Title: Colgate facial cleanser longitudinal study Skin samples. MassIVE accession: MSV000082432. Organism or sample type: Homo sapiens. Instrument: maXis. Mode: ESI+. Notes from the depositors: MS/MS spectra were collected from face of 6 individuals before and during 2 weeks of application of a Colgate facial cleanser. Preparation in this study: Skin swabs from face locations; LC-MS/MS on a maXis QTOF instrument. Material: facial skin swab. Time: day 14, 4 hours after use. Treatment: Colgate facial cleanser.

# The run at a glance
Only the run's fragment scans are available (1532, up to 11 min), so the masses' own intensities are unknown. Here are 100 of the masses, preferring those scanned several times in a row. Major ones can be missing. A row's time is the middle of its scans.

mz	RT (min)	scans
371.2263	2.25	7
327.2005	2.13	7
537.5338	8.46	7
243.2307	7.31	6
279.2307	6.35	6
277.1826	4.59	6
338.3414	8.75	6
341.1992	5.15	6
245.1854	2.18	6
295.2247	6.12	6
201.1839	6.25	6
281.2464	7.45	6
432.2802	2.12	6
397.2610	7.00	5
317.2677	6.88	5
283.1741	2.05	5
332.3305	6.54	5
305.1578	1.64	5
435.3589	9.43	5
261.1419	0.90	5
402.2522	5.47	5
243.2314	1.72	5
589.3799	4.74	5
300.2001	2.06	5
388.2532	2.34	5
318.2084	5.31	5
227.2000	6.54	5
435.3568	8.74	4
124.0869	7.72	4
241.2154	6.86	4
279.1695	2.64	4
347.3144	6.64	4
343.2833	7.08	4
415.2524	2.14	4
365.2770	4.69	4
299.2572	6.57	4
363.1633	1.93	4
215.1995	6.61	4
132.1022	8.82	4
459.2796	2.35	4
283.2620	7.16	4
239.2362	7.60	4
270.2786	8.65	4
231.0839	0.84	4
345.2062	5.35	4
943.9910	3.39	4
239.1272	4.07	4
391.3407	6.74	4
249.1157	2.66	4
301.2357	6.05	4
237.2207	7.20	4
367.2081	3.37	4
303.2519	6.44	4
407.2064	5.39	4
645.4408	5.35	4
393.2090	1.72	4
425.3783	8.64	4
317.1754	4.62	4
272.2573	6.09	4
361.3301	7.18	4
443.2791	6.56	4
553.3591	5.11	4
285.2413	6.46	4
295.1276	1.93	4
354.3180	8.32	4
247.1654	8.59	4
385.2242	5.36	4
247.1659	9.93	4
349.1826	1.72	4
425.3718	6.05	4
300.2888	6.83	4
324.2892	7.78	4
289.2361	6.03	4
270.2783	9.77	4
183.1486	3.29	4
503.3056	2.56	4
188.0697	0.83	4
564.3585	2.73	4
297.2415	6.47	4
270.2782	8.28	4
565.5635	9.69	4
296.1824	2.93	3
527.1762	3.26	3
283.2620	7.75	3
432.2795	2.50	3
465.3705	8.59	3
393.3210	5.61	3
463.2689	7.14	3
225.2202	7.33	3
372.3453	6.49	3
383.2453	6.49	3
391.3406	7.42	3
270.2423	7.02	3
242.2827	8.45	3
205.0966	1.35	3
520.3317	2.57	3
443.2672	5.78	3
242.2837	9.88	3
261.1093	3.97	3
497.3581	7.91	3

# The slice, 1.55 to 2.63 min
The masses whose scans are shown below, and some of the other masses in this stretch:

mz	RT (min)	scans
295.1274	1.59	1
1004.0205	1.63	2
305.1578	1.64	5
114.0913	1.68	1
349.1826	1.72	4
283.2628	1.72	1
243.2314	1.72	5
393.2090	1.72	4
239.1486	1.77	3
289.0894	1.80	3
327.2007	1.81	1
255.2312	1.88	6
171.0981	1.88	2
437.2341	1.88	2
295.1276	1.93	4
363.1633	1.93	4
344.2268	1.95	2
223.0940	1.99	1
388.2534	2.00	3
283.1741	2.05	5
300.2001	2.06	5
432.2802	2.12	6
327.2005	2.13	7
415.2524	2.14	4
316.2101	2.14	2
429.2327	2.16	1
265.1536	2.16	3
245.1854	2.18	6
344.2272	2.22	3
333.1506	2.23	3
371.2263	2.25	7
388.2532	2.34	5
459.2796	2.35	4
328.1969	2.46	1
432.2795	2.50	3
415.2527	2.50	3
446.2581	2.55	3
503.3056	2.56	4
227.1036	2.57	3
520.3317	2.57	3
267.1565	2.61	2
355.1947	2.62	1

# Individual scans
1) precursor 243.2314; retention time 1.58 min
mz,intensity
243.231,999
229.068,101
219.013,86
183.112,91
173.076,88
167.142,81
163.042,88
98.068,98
Tentative composition C15H31O2+.

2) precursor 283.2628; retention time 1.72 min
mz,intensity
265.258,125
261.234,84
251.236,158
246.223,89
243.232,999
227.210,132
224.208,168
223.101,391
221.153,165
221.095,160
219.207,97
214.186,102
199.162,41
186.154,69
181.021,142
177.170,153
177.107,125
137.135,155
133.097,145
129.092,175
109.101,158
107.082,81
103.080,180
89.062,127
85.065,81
Tentative composition C18H35O2+.

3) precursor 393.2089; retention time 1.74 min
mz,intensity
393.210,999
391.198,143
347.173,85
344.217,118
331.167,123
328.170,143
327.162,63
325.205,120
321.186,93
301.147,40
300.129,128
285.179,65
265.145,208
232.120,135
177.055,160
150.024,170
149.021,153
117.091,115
Tentative composition C16H34NaO9+. This ion alone may not settle the call.

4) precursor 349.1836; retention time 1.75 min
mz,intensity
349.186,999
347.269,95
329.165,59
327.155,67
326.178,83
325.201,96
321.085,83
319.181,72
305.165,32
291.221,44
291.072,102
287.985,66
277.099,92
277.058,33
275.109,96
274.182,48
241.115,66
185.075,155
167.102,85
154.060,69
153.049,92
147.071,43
Tentative composition C18H23F2N4O+. This scan alone may not settle the call.

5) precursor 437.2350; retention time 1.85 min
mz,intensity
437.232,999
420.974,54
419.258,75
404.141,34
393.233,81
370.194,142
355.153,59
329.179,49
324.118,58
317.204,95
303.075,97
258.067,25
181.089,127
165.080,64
Tentative composition C18H38NaO10+. This ion alone may not settle the call.

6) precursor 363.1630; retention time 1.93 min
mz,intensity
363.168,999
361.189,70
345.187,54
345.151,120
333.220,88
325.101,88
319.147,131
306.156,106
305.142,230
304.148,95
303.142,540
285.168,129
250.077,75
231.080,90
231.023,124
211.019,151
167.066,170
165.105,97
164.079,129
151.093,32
Losses from the precursor: H2O to 345.151, C2H4O2 to 303.142. Formula: undetermined. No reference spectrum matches.

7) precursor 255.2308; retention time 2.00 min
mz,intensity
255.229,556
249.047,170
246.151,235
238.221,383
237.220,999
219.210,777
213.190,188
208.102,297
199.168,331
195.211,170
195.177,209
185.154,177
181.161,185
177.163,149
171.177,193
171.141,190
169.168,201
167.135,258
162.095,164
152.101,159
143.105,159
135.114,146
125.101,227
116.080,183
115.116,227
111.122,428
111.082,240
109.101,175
Losses from the precursor: H2O to 237.220, 2 H2O to 219.210, C4H8 to 199.168, C2H4O2 to 195.211. Formula: undetermined. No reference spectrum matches.

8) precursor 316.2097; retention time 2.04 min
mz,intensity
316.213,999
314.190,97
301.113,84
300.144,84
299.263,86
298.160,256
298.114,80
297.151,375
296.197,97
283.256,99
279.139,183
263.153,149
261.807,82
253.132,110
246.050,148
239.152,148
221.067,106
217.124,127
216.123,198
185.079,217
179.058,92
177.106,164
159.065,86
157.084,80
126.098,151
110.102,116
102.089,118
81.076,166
Tentative composition C16H30NO5+. This scan alone may not settle the call.

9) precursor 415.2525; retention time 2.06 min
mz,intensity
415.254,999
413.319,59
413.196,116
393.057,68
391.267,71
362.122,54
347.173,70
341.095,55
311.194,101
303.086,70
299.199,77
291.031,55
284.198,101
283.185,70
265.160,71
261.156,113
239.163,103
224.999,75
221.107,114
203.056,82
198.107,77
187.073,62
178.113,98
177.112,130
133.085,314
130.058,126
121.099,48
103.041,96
Composition C18H39O10+; not identified further. This scan alone may not settle the call.

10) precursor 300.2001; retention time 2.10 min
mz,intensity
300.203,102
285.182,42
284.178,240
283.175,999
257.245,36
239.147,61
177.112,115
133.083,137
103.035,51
Tentative composition C12H30NO7+. This ion alone may not settle the call.
Fragment ions:
239.147: C10H23O6+
283.175: C12H27O7+
300.203: precursor

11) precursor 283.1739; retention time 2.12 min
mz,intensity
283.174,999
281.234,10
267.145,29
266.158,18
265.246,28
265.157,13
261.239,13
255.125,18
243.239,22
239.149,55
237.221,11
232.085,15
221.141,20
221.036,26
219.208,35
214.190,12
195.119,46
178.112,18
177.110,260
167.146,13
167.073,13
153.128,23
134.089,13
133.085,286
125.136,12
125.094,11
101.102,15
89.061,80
Composition C12H27O7+; not identified further. This scan alone may not settle the call.

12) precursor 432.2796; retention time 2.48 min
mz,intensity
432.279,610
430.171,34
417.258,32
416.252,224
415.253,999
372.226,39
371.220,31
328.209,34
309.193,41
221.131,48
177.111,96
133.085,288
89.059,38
[M+NH4]+ of C18H38O10, probably Nonaethylene glycol, OCCOCCOCCOCCOCCOCCOCCOCCOCCO. Likely class: Organooxygen compounds.
Fragment ions:
133.085: C6H13O3+ (*CCOCCOCCO)
177.111: C8H17O4+ (*CCOCCOCCOCCO)
221.131: C17H17+
415.253: C18H39O10+
432.279: precursor
Candidates for C18H38O10 [M+NH4]+, with the chance of each:
Nonaethylene glycol, OCCOCCOCCOCCOCCOCCOCCOCCOCCO (0.83)
something else (0.17)

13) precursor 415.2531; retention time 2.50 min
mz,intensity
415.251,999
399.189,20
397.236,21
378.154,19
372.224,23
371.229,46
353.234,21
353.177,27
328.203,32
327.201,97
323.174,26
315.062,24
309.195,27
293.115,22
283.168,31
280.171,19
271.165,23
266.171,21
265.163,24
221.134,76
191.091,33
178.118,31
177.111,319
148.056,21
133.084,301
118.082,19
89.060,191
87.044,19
Appears at about the same time as scan 12, and together they fit one molecule, C18H38O10, as [M+NH4]+ there and [M+H]+ here. [M+H]+ of C18H38O10; best candidate, uncertain: Nonaethylene glycol, OCCOCCOCCOCCOCCOCCOCCOCCOCCO. This scan alone may not settle the call.
Fragment ions:
87.044: C4H7O2+
89.060: C4H9O2+
177.111: C8H17O4+
191.091: C8H15O5+
221.134: C17H17+
265.163: C12H25O6+
327.201: C14H31O8+
371.229: C16H35O9+
415.251: precursor
Candidates for C18H38O10 [M+H]+, with the chance of each:
Nonaethylene glycol, OCCOCCOCCOCCOCCOCCOCCOCCOCCO (0.63)
OCCOCCOCCOCC(COCCO)COCCOCCOCCO (0.07)
OCCOCCOCCOCCOCCOCC(O)CCC(CO)(CO)CO (0.04)
something else (0.26)

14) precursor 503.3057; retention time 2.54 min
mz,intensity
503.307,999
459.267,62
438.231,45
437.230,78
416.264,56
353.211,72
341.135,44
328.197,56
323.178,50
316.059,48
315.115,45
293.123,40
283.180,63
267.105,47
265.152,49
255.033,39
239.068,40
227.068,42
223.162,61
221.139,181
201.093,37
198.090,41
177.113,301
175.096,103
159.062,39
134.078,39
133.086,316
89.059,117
[M+H]+ of C22H46O12, probably undecaethylene glycol, OCCOCCOCCOCCOCCOCCOCCOCCOCCOCCOCCO.

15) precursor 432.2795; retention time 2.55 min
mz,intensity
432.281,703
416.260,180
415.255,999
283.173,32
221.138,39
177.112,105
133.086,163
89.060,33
[M+NH4]+ of C18H38O10, probably Nonaethylene glycol, OCCOCCOCCOCCOCCOCCOCCOCCOCCO.
Fragment ions:
133.086: C6H13O3+ (*CCOCCOCCO)
177.112: C8H17O4+ (*CCOCCOCCOCCO)
415.255: C18H39O10+
432.281: precursor
Candidates for C18H38O10 [M+NH4]+, with the chance of each:
Nonaethylene glycol, OCCOCCOCCOCCOCCOCCOCCOCCOCCO (0.87)
something else (0.13)

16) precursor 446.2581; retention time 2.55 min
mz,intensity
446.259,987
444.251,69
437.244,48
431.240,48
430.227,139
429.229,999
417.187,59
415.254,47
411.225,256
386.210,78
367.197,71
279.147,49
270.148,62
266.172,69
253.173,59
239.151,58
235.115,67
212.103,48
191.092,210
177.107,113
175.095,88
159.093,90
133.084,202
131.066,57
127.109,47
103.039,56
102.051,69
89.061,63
Tentative composition C18H40NO11+. This ion alone may not settle the call.
Fragment ions:
103.039: C4H7O3+
175.095: C8H15O4+
191.092: C8H15O5+
367.197: C16H31O9+
411.225: C18H35O10+
429.229: C18H37O11+
430.227: C17H36NO11+
446.259: precursor

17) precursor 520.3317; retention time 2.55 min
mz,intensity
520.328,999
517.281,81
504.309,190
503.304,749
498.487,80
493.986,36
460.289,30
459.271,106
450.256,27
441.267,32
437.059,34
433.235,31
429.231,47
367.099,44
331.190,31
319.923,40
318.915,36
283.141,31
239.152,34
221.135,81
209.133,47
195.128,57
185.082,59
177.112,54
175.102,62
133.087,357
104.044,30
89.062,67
Comes out with scan 14, and together they fit one molecule, C22H46O12, as [M+H]+ there and [M+NH4]+ here. [M+NH4]+ of C22H46O12, probably undecaethylene glycol, OCCOCCOCCOCCOCCOCCOCCOCCOCCOCCOCCO.
Fragment ions:
133.087: C6H13O3+ (*CCOCCOCCO)
177.112: C8H17O4+ (*CCOCCOCCOCCO)
185.082: C9H13O4+
209.133: C16H17+
441.267: C20H41O10+ (*CCOCCOCCOCCOCCOCCOCCOCCOCCOCCO)
503.304: C22H47O12+
520.328: precursor
Candidates for C22H46O12 [M+NH4]+, with the chance of each:
undecaethylene glycol, OCCOCCOCCOCCOCCOCCOCCOCCOCCOCCOCCO (0.83)
something else (0.17)

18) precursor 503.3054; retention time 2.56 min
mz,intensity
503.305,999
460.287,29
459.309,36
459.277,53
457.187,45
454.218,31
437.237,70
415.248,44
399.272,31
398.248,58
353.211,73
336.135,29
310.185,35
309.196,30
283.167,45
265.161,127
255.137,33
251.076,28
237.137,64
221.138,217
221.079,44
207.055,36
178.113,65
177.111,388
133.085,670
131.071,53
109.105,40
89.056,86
[M+H]+ of C22H46O12, probably undecaethylene glycol, OCCOCCOCCOCCOCCOCCOCCOCCOCCOCCOCCO.
Fragment ions:
131.071: C6H11O3+
133.085: C6H13O3+ (*CCOCCOCCO)
177.111: C8H17O4+ (*CCOCCOCCOCCO)
221.138: C10H21O5+ (*CCOCCOCCOCCOCCO)
251.076: C9H15O8+
255.137: C17H19O2+
437.237: C20H37O10+
459.277: C20H43O11+
503.305: precursor
Candidates for C22H46O12 [M+H]+, with the chance of each:
undecaethylene glycol, OCCOCCOCCOCCOCCOCCOCCOCCOCCOCCOCCO (0.83)
something else (0.17)

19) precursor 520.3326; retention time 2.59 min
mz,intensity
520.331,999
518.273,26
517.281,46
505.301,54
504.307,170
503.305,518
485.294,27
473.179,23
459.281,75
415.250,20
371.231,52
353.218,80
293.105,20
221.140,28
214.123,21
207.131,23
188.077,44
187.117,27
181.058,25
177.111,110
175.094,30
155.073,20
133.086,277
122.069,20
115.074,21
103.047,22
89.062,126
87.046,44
Appears at about the same time as scan 14, and the two masses fit one molecule, C22H46O12, as [M+H]+ there and [M+NH4]+ here. [M+NH4]+ of C22H46O12, probably undecaethylene glycol, OCCOCCOCCOCCOCCOCCOCCOCCOCCOCCOCCO. This scan alone may not settle the call.
Fragment ions:
115.074: C6H11O2+
133.086: C6H13O3+ (*CCOCCOCCO)
177.111: C8H17O4+ (*CCOCCOCCOCCO)
214.123: C14H16NO+
459.281: C20H43O11+ (*OCCOCCOCCOCCOCCOCCOCCOCCOCCOCCO)
485.294: C22H45O11+
503.305: C22H47O12+
520.331: precursor
Candidates for C22H46O12 [M+NH4]+, with the chance of each:
undecaethylene glycol, OCCOCCOCCOCCOCCOCCOCCOCCOCCOCCOCCO (0.78)
something else (0.22)

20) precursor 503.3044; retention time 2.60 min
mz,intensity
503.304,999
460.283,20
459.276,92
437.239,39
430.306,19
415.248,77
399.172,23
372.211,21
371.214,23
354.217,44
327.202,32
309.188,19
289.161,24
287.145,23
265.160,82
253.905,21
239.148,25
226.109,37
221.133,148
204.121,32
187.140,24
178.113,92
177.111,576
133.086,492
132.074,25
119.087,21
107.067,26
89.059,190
Composition C22H47O12+; not identified further. Likely class: Organooxygen compounds.
Fragment ions:
89.059: C4H9O2+
133.086: C6H13O3+
177.111: C8H17O4+
221.133: C17H17+
239.148: C10H23O6+
265.160: C19H21O+
327.202: C14H31O8+
437.239: C20H37O10+
459.276: C20H43O11+
503.304: precursor

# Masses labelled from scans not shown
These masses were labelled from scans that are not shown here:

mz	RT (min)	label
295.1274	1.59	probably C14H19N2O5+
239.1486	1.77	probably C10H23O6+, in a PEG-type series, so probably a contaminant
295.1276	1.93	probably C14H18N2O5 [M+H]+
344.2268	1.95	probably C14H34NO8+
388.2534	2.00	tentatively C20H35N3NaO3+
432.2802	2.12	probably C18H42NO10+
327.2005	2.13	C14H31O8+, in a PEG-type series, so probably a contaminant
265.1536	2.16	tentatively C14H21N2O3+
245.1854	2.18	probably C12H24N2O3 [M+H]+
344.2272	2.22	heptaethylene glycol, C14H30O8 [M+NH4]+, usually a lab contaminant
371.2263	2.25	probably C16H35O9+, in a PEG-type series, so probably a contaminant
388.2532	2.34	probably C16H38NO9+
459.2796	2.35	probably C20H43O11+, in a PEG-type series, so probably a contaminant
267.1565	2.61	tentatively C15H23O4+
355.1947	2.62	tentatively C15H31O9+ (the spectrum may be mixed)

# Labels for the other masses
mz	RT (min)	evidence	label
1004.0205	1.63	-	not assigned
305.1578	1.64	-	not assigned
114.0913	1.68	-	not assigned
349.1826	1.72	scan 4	tentatively C18H23F2N4O+
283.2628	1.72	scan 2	tentatively C18H35O2+
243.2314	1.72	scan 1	tentatively C15H31O2+
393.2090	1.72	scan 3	tentatively C16H34NaO9+
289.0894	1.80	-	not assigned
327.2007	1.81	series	probably a PEG-type polymer or detergent, in a series with steps of C2H4O
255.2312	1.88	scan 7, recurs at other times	not assigned (perhaps background, or a peak's tail)
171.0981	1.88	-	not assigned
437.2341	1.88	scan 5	tentatively C18H38NaO10+
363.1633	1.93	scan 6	not assigned
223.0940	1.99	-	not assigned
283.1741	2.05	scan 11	probably C12H27O7+, in a PEG-type series, so probably a contaminant
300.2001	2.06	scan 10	tentatively C12H30NO7+
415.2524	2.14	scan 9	probably C18H39O10+, in a PEG-type series, so probably a contaminant
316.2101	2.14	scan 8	tentatively C16H30NO5+
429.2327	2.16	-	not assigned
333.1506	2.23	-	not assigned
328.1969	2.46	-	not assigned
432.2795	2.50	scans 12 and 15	likely Nonaethylene glycol, C18H38O10 [M+NH4]+, usually a lab contaminant
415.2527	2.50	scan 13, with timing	probably [M+H]+ of the molecule that gives 432.2795 (likely Nonaethylene glycol), usually a lab contaminant
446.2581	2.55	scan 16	tentatively C18H40NO11+
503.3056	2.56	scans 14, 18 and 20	likely undecaethylene glycol, C22H46O12 [M+H]+, usually a lab contaminant
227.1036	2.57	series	probably a PEG-type polymer or detergent, in a series with steps of C2H4O
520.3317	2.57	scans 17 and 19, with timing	probably [M+NH4]+ of the molecule that gives 503.3056 (likely undecaethylene glycol), usually a lab contaminant

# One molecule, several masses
- At 2.50 min, 2 masses probably come from one molecule, likely Nonaethylene glycol (C18H38O10), usually a lab contaminant: 432.2795 [M+NH4]+ and 415.2527 [M+H]+.
- At 2.56 min, 2 masses probably come from one molecule, likely undecaethylene glycol (C22H46O12), usually a lab contaminant: 503.3056 [M+H]+ and 520.3317 [M+NH4]+.